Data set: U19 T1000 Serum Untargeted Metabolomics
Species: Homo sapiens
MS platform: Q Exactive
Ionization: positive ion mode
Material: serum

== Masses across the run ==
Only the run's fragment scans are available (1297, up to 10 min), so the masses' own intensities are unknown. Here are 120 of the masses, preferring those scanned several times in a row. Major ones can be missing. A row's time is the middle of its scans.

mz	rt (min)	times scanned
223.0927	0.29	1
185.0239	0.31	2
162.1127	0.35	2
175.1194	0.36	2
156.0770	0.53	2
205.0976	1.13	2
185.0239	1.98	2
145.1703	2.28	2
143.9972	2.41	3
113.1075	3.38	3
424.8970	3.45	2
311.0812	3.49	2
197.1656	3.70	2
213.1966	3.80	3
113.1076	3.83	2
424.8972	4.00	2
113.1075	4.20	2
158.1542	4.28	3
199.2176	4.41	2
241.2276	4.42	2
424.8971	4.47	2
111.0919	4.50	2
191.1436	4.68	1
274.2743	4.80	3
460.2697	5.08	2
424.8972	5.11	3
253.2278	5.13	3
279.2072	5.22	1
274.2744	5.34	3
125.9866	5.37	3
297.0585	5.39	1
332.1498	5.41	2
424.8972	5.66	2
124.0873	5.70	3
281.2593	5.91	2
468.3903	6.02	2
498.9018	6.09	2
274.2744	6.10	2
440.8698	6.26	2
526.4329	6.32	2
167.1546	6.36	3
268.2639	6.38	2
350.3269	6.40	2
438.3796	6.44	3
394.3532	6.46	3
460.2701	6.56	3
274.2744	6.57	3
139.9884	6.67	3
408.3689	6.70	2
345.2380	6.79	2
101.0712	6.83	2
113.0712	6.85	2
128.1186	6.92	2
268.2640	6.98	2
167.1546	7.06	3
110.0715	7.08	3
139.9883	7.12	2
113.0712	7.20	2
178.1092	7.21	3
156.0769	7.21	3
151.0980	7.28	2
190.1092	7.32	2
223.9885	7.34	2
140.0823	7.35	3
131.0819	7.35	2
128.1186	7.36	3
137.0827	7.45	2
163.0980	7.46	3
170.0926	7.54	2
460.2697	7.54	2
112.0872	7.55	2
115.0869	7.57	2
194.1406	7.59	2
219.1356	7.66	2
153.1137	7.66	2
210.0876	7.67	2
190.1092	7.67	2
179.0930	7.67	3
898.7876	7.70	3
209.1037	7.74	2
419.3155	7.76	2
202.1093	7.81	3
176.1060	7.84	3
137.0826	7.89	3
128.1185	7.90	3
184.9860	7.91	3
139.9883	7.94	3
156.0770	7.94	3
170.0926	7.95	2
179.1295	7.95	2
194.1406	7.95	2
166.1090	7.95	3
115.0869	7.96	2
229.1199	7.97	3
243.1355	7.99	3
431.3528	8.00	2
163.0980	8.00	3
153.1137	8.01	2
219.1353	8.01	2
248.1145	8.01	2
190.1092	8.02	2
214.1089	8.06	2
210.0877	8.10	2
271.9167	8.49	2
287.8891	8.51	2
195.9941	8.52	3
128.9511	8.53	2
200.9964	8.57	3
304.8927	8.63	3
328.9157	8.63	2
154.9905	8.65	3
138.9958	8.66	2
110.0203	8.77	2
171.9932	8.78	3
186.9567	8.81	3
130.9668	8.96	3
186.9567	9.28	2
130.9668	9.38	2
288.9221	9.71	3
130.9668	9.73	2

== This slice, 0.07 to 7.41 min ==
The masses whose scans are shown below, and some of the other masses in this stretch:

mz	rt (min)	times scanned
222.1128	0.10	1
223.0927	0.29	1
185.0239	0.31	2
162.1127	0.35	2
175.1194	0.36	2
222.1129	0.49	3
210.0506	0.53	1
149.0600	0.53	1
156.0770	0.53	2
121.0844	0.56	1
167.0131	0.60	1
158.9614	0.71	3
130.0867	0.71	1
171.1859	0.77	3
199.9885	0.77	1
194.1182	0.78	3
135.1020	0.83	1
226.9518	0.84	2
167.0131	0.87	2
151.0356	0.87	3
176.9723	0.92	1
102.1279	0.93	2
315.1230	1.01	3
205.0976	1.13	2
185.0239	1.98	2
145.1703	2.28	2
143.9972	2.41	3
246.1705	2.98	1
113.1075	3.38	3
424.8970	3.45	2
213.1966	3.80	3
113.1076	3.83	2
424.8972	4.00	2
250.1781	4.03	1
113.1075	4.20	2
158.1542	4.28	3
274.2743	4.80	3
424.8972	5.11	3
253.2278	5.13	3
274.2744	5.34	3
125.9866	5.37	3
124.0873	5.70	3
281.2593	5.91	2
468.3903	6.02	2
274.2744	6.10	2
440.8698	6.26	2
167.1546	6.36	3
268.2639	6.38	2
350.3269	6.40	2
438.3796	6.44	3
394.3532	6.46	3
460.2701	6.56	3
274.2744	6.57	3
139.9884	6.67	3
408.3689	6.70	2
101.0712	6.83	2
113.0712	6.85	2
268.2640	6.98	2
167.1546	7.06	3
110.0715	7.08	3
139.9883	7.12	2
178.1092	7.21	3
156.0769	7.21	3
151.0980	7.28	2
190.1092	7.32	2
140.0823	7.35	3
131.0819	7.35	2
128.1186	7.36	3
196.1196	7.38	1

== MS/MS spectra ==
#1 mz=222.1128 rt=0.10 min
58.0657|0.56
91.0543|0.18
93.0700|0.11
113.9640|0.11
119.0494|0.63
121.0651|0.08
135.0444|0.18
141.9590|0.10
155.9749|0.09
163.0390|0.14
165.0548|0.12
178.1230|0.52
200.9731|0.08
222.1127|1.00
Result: Composition C12H16NO3+; not identified further.
Fragment ions:
- m/z 222.1127 C12H16NO3+ (precursor)
- m/z 178.1230 C11H16NO+ loss of CO2
- m/z 165.0548 C9H9O3+ loss of C3H7N
- m/z 163.0390 C9H7O3+ loss of C3H9N
- m/z 135.0444 C8H7O2+ loss of C4H9NO
- m/z 121.0651 C8H9O+
- m/z 119.0494 C8H7O+
- m/z 93.0700 C7H9+
- m/z 91.0543 C7H7+
- m/z 58.0657 C3H8N+

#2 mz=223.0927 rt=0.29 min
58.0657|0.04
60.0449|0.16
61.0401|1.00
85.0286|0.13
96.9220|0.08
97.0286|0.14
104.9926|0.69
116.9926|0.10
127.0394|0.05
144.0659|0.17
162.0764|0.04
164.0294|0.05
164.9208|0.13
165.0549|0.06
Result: Ion C7H15N2O6+, likely [M+H]+ of C7H14N2O6; structure open. Class: Organooxygen compounds.
Possible structures for C7H14N2O6 [M+H]+ (probability):
- NC(=O)NC1OC(CO)C(O)C(O)C1O, p=0.49
- none of these, p=0.51
Fragment ions:
- m/z 162.0764 C6H12NO4+ loss of CH3NO2
- m/z 144.0659 C6H10NO3+ loss of CH5NO3
- m/z 127.0394 C6H7O3+
- m/z 116.9926 C2HN2O4+
- m/z 97.0286 C5H5O2+
- m/z 85.0286 C4H5O2+
- m/z 60.0449 C2H6NO+
- m/z 58.0657 C3H8N+

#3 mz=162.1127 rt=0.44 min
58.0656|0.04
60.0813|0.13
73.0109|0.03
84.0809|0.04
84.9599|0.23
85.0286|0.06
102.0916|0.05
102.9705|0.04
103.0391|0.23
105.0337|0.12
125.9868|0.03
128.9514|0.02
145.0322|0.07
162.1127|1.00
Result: Composition C7H16NO3+; not identified further.
Fragment ions:
- m/z 162.1127 C7H16NO3+ (precursor)
- m/z 103.0391 C4H7O3+ loss of C3H9N
- m/z 102.0916 C5H12NO+ loss of C2H4O2
- m/z 85.0286 C4H5O2+
- m/z 84.0809 C5H10N+ loss of C2H6O3
- m/z 60.0813 C3H10N+
- m/z 58.0656 C3H8N+

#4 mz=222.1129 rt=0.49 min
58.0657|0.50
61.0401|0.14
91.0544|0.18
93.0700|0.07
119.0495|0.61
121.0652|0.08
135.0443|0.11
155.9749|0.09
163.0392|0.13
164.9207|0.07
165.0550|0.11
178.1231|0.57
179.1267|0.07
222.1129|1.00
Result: Composition C12H16NO3+; not identified further.
Fragment ions:
- m/z 222.1129 C12H16NO3+ (precursor)
- m/z 178.1231 C11H16NO+ loss of CO2
- m/z 165.0550 C9H9O3+ loss of C3H7N
- m/z 163.0392 C9H7O3+ loss of C3H9N
- m/z 135.0443 C8H7O2+ loss of C4H9NO
- m/z 121.0652 C8H9O+
- m/z 119.0495 C8H7O+
- m/z 93.0700 C7H9+
- m/z 91.0544 C7H7+
- m/z 58.0657 C3H8N+

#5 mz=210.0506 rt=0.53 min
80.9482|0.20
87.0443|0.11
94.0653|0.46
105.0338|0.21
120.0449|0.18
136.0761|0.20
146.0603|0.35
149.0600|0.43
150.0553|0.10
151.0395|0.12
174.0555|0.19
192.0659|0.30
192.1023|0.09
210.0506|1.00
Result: By mass alone: 87.0443 C4H7O2+.

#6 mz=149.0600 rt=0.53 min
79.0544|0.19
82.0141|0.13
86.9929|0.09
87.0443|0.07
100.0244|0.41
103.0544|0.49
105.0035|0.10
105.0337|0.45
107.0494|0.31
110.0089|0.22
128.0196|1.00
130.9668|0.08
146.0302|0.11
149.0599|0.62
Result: Ion C9H9O2+, likely [M+H]+ of C9H8O2; structure open.

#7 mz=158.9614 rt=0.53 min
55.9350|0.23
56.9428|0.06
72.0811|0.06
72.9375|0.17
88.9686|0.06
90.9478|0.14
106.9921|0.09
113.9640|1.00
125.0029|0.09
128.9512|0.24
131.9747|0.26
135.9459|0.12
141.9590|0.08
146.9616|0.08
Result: Likely salt cluster ion.

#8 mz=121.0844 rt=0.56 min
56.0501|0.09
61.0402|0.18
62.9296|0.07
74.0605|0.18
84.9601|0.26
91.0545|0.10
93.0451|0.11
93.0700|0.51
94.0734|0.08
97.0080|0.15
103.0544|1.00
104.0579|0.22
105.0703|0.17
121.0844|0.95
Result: Composition C8H10N+; not identified further. The selected precursor is its M+1 isotope peak.

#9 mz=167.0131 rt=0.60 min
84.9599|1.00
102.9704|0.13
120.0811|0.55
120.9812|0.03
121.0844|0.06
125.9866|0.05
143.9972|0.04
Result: Reads as calcium adduct ion (CaC5H7N2O2+).

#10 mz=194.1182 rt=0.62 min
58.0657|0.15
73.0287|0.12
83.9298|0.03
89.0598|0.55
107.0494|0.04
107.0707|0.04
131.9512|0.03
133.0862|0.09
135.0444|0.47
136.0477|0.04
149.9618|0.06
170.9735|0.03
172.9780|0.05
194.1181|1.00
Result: Best ion formula, uncertain: C11H16NO2+.
Possible structures for C11H16NO2 [M]+ (probability):
- (3-carboxyphenyl)methyl-trimethylazanium, C[N+](C)(C)Cc1cccc(C(=O)O)c1, p=0.40
- (4-carboxyphenyl)methyl-trimethylazanium, C[N+](C)(C)Cc1ccc(C(=O)O)cc1, p=0.05
- none of these, p=0.55
Fragment ions:
- m/z 194.1181 C11H16NO2+ (precursor)
- m/z 135.0444 C8H7O2+ loss of C3H9N
- m/z 107.0494 C7H7O+ loss of C4H9NO
- m/z 73.0287 C3H5O2+
- m/z 58.0657 C3H8N+

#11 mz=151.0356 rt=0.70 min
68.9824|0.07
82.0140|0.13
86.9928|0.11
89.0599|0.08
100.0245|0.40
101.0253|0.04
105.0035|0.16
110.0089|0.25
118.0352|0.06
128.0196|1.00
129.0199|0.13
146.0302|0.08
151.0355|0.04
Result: Reads as magnesium adduct ion (MgC5H7N2O2+).

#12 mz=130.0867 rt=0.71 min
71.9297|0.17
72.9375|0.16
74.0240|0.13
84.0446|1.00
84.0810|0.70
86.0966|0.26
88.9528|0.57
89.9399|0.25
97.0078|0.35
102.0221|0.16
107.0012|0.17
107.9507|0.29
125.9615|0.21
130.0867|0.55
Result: Ion C6H12NO2+, likely [M+H]+ of C6H11NO2; structure open.

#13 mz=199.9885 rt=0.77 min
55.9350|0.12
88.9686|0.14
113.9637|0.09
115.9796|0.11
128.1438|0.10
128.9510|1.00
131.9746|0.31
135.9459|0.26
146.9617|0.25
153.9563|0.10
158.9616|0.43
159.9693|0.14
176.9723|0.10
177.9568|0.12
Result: Likely inorganic or metal-containing ion.

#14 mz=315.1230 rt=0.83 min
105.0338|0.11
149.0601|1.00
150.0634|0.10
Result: Best ion formula, uncertain: C18H19O5+. This ion alone may not settle the call.
Fragment ions:
- m/z 149.0601 C9H9O2+
- m/z 105.0338 C7H5O+

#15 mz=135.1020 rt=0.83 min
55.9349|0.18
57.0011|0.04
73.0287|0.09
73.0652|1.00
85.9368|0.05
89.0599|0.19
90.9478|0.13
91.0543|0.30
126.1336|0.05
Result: [M+H]+ of C6H14O3, probably 2-(2-Ethoxyethoxy)ethanol, CCOCCOCCO. Class: Organooxygen compounds.
Possible structures for C6H14O3 [M+H]+ (probability):
- 2-(2-Ethoxyethoxy)ethanol, CCOCCOCCO, p=0.81
- none of these, p=0.19
Fragment ions:
- m/z 89.0599 C4H9O2+ loss of C2H6O
- m/z 73.0652 C4H9O+ loss of C2H6O2
- m/z 73.0287 C3H5O2+

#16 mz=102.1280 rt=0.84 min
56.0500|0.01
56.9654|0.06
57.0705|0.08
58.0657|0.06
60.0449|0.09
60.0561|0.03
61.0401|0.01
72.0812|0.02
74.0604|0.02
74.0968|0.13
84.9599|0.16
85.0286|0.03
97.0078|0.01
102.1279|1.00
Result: Ion C6H16N+, likely [M+H]+ of C6H15N; structure open.

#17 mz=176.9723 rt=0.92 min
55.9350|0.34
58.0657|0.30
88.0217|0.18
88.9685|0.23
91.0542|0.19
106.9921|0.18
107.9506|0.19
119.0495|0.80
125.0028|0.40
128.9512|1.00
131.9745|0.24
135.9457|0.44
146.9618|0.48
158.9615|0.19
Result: Reads as iron adduct ion (FeC3H7NO4+).

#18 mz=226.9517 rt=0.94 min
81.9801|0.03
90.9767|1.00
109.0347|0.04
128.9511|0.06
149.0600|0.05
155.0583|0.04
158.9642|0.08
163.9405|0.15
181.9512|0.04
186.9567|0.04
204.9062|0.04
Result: Likely salt cluster ion.

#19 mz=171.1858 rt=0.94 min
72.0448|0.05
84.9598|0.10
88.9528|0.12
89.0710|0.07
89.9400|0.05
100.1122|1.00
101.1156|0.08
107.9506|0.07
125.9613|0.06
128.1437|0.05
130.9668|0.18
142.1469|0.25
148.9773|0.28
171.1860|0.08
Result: Ion C10H23N2+, likely [M+H]+ of C10H22N2; structure open.
Fragment ions:
- m/z 171.1860 C10H23N2+ (precursor)
- m/z 128.1437 C8H18N+ loss of C2H5N
- m/z 100.1122 C6H14N+ loss of C4H9N

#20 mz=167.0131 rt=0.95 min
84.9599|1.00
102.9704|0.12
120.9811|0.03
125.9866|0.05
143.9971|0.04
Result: Likely inorganic or metal-containing ion.

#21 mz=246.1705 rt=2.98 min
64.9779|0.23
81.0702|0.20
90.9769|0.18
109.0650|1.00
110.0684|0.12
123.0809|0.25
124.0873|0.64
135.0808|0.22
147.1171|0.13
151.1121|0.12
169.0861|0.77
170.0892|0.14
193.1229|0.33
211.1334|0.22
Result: Ion C12H24NO4+, likely [M+NH4]+ of C12H20O4; structure open.
Fragment ions:
- m/z 211.1334 C12H19O3+ loss of H2O + NH3
- m/z 193.1229 C12H17O2+ loss of 2 H2O + NH3
- m/z 169.0861 C9H13O3+
- m/z 151.1121 C10H15O+
- m/z 147.1171 C11H15+
- m/z 135.0808 C9H11O+
- m/z 123.0809 C8H11O+
- m/z 109.0650 C7H9O+
- m/z 81.0702 C6H9+

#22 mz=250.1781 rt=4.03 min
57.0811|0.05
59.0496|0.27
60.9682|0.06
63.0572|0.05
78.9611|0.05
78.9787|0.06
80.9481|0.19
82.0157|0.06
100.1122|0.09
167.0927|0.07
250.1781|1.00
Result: Composition C13H25NNaO2+; not identified further. This ion alone may not settle the call.
Fragment ions:
- m/z 250.1781 C13H25NNaO2+ (precursor)
- m/z 100.1122 C6H14N+
- m/z 78.9787 C2NaO2+
- m/z 59.0496 C3H7O+

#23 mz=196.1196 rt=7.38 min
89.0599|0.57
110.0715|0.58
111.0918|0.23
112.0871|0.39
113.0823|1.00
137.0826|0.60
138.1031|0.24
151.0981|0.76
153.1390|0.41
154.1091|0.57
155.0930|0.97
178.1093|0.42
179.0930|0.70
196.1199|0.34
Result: Composition C8H14N5O+; not identified further.
Fragment ions:
- m/z 196.1199 C8H14N5O+ (precursor)
- m/z 179.0930 C8H11N4O+ loss of NH3
- m/z 178.1093 C8H12N5+ loss of H2O
- m/z 155.0930 C6H11N4O+ loss of C2H3N
- m/z 154.1091 C6H12N5+ loss of C2H2O
- m/z 151.0981 C7H11N4+ loss of CH3NO
- m/z 138.1031 C7H12N3+ loss of CH2N2O
- m/z 137.0826 C6H9N4+ loss of C2H5NO
- m/z 113.0823 C4H9N4+ loss of C4H5NO
- m/z 112.0871 C5H10N3+ loss of C3H4N2O
- m/z 111.0918 C6H11N2+ loss of C2H3N3O
- m/z 110.0715 C5H8N3+ loss of C3H6N2O

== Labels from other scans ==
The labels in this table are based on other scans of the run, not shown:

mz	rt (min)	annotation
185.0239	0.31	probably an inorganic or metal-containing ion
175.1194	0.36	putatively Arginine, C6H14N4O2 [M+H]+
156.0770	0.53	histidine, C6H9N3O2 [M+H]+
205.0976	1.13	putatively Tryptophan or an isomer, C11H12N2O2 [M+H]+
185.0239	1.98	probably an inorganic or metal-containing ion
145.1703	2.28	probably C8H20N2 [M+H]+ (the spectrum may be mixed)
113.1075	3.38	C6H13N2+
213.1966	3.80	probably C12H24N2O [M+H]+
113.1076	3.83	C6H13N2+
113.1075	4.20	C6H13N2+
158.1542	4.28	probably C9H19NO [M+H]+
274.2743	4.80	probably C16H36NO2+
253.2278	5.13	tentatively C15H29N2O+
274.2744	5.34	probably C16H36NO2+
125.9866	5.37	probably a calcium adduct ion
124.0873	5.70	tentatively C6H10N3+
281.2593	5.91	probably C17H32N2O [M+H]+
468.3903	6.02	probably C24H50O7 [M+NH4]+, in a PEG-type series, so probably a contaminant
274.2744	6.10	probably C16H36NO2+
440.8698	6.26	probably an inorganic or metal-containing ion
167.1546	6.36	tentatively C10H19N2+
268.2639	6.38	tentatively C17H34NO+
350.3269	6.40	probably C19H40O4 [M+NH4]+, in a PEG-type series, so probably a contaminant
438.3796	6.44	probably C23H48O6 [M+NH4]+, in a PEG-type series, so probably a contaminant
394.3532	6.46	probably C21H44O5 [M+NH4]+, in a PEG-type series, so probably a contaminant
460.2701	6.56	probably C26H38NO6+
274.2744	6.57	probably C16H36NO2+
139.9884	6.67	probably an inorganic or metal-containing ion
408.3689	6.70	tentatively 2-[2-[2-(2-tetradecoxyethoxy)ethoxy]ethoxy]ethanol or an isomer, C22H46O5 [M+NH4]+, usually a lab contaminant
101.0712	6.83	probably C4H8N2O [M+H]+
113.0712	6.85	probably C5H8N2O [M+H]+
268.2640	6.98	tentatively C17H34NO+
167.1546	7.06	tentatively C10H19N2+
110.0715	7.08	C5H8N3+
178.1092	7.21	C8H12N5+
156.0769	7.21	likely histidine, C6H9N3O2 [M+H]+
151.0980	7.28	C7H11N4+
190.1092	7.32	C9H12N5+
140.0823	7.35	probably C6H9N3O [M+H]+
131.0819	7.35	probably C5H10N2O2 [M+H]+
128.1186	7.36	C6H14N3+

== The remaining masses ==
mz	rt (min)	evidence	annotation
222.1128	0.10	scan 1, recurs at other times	C12H16NO3+ (perhaps background, or a peak's tail)
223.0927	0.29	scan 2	probably C7H14N2O6 [M+H]+
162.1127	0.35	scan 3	C7H16NO3+
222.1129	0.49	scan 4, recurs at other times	C12H16NO3+ (perhaps background, or a peak's tail)
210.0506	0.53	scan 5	unlabelled
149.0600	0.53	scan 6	probably C9H8O2 [M+H]+
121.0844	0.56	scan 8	perhaps an isotope peak of C8H10N+
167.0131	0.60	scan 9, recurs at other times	probably a calcium adduct ion (perhaps background, or a peak's tail)
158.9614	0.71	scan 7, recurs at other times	probably a salt cluster ion (perhaps background, or a peak's tail)
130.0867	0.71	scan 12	probably C6H11NO2 [M+H]+
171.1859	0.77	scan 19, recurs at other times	probably C10H22N2 [M+H]+ (perhaps background, or a peak's tail)
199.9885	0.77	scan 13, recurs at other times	probably an inorganic or metal-containing ion (perhaps background, or a peak's tail)
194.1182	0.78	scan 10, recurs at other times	tentatively C11H16NO2+ (perhaps background, or a peak's tail)
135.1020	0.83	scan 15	likely 2-(2-Ethoxyethoxy)ethanol, C6H14O3 [M+H]+, usually a lab contaminant
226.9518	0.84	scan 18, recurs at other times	probably a salt cluster ion (perhaps background, or a peak's tail)
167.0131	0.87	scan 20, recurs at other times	probably an inorganic or metal-containing ion (perhaps background, or a peak's tail)
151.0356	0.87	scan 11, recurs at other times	probably a magnesium adduct ion (perhaps background, or a peak's tail)
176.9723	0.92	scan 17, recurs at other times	probably an iron adduct ion (perhaps background, or a peak's tail)
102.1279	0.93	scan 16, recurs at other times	probably C6H15N [M+H]+ (perhaps background, or a peak's tail)
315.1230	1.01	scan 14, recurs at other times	tentatively C18H19O5+ (perhaps background, or a peak's tail)
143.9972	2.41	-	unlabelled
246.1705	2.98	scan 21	probably C12H20O4 [M+NH4]+
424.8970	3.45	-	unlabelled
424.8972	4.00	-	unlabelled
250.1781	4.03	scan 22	probably C13H25NNaO2+
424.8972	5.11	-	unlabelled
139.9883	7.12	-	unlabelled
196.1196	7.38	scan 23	C8H14N5O+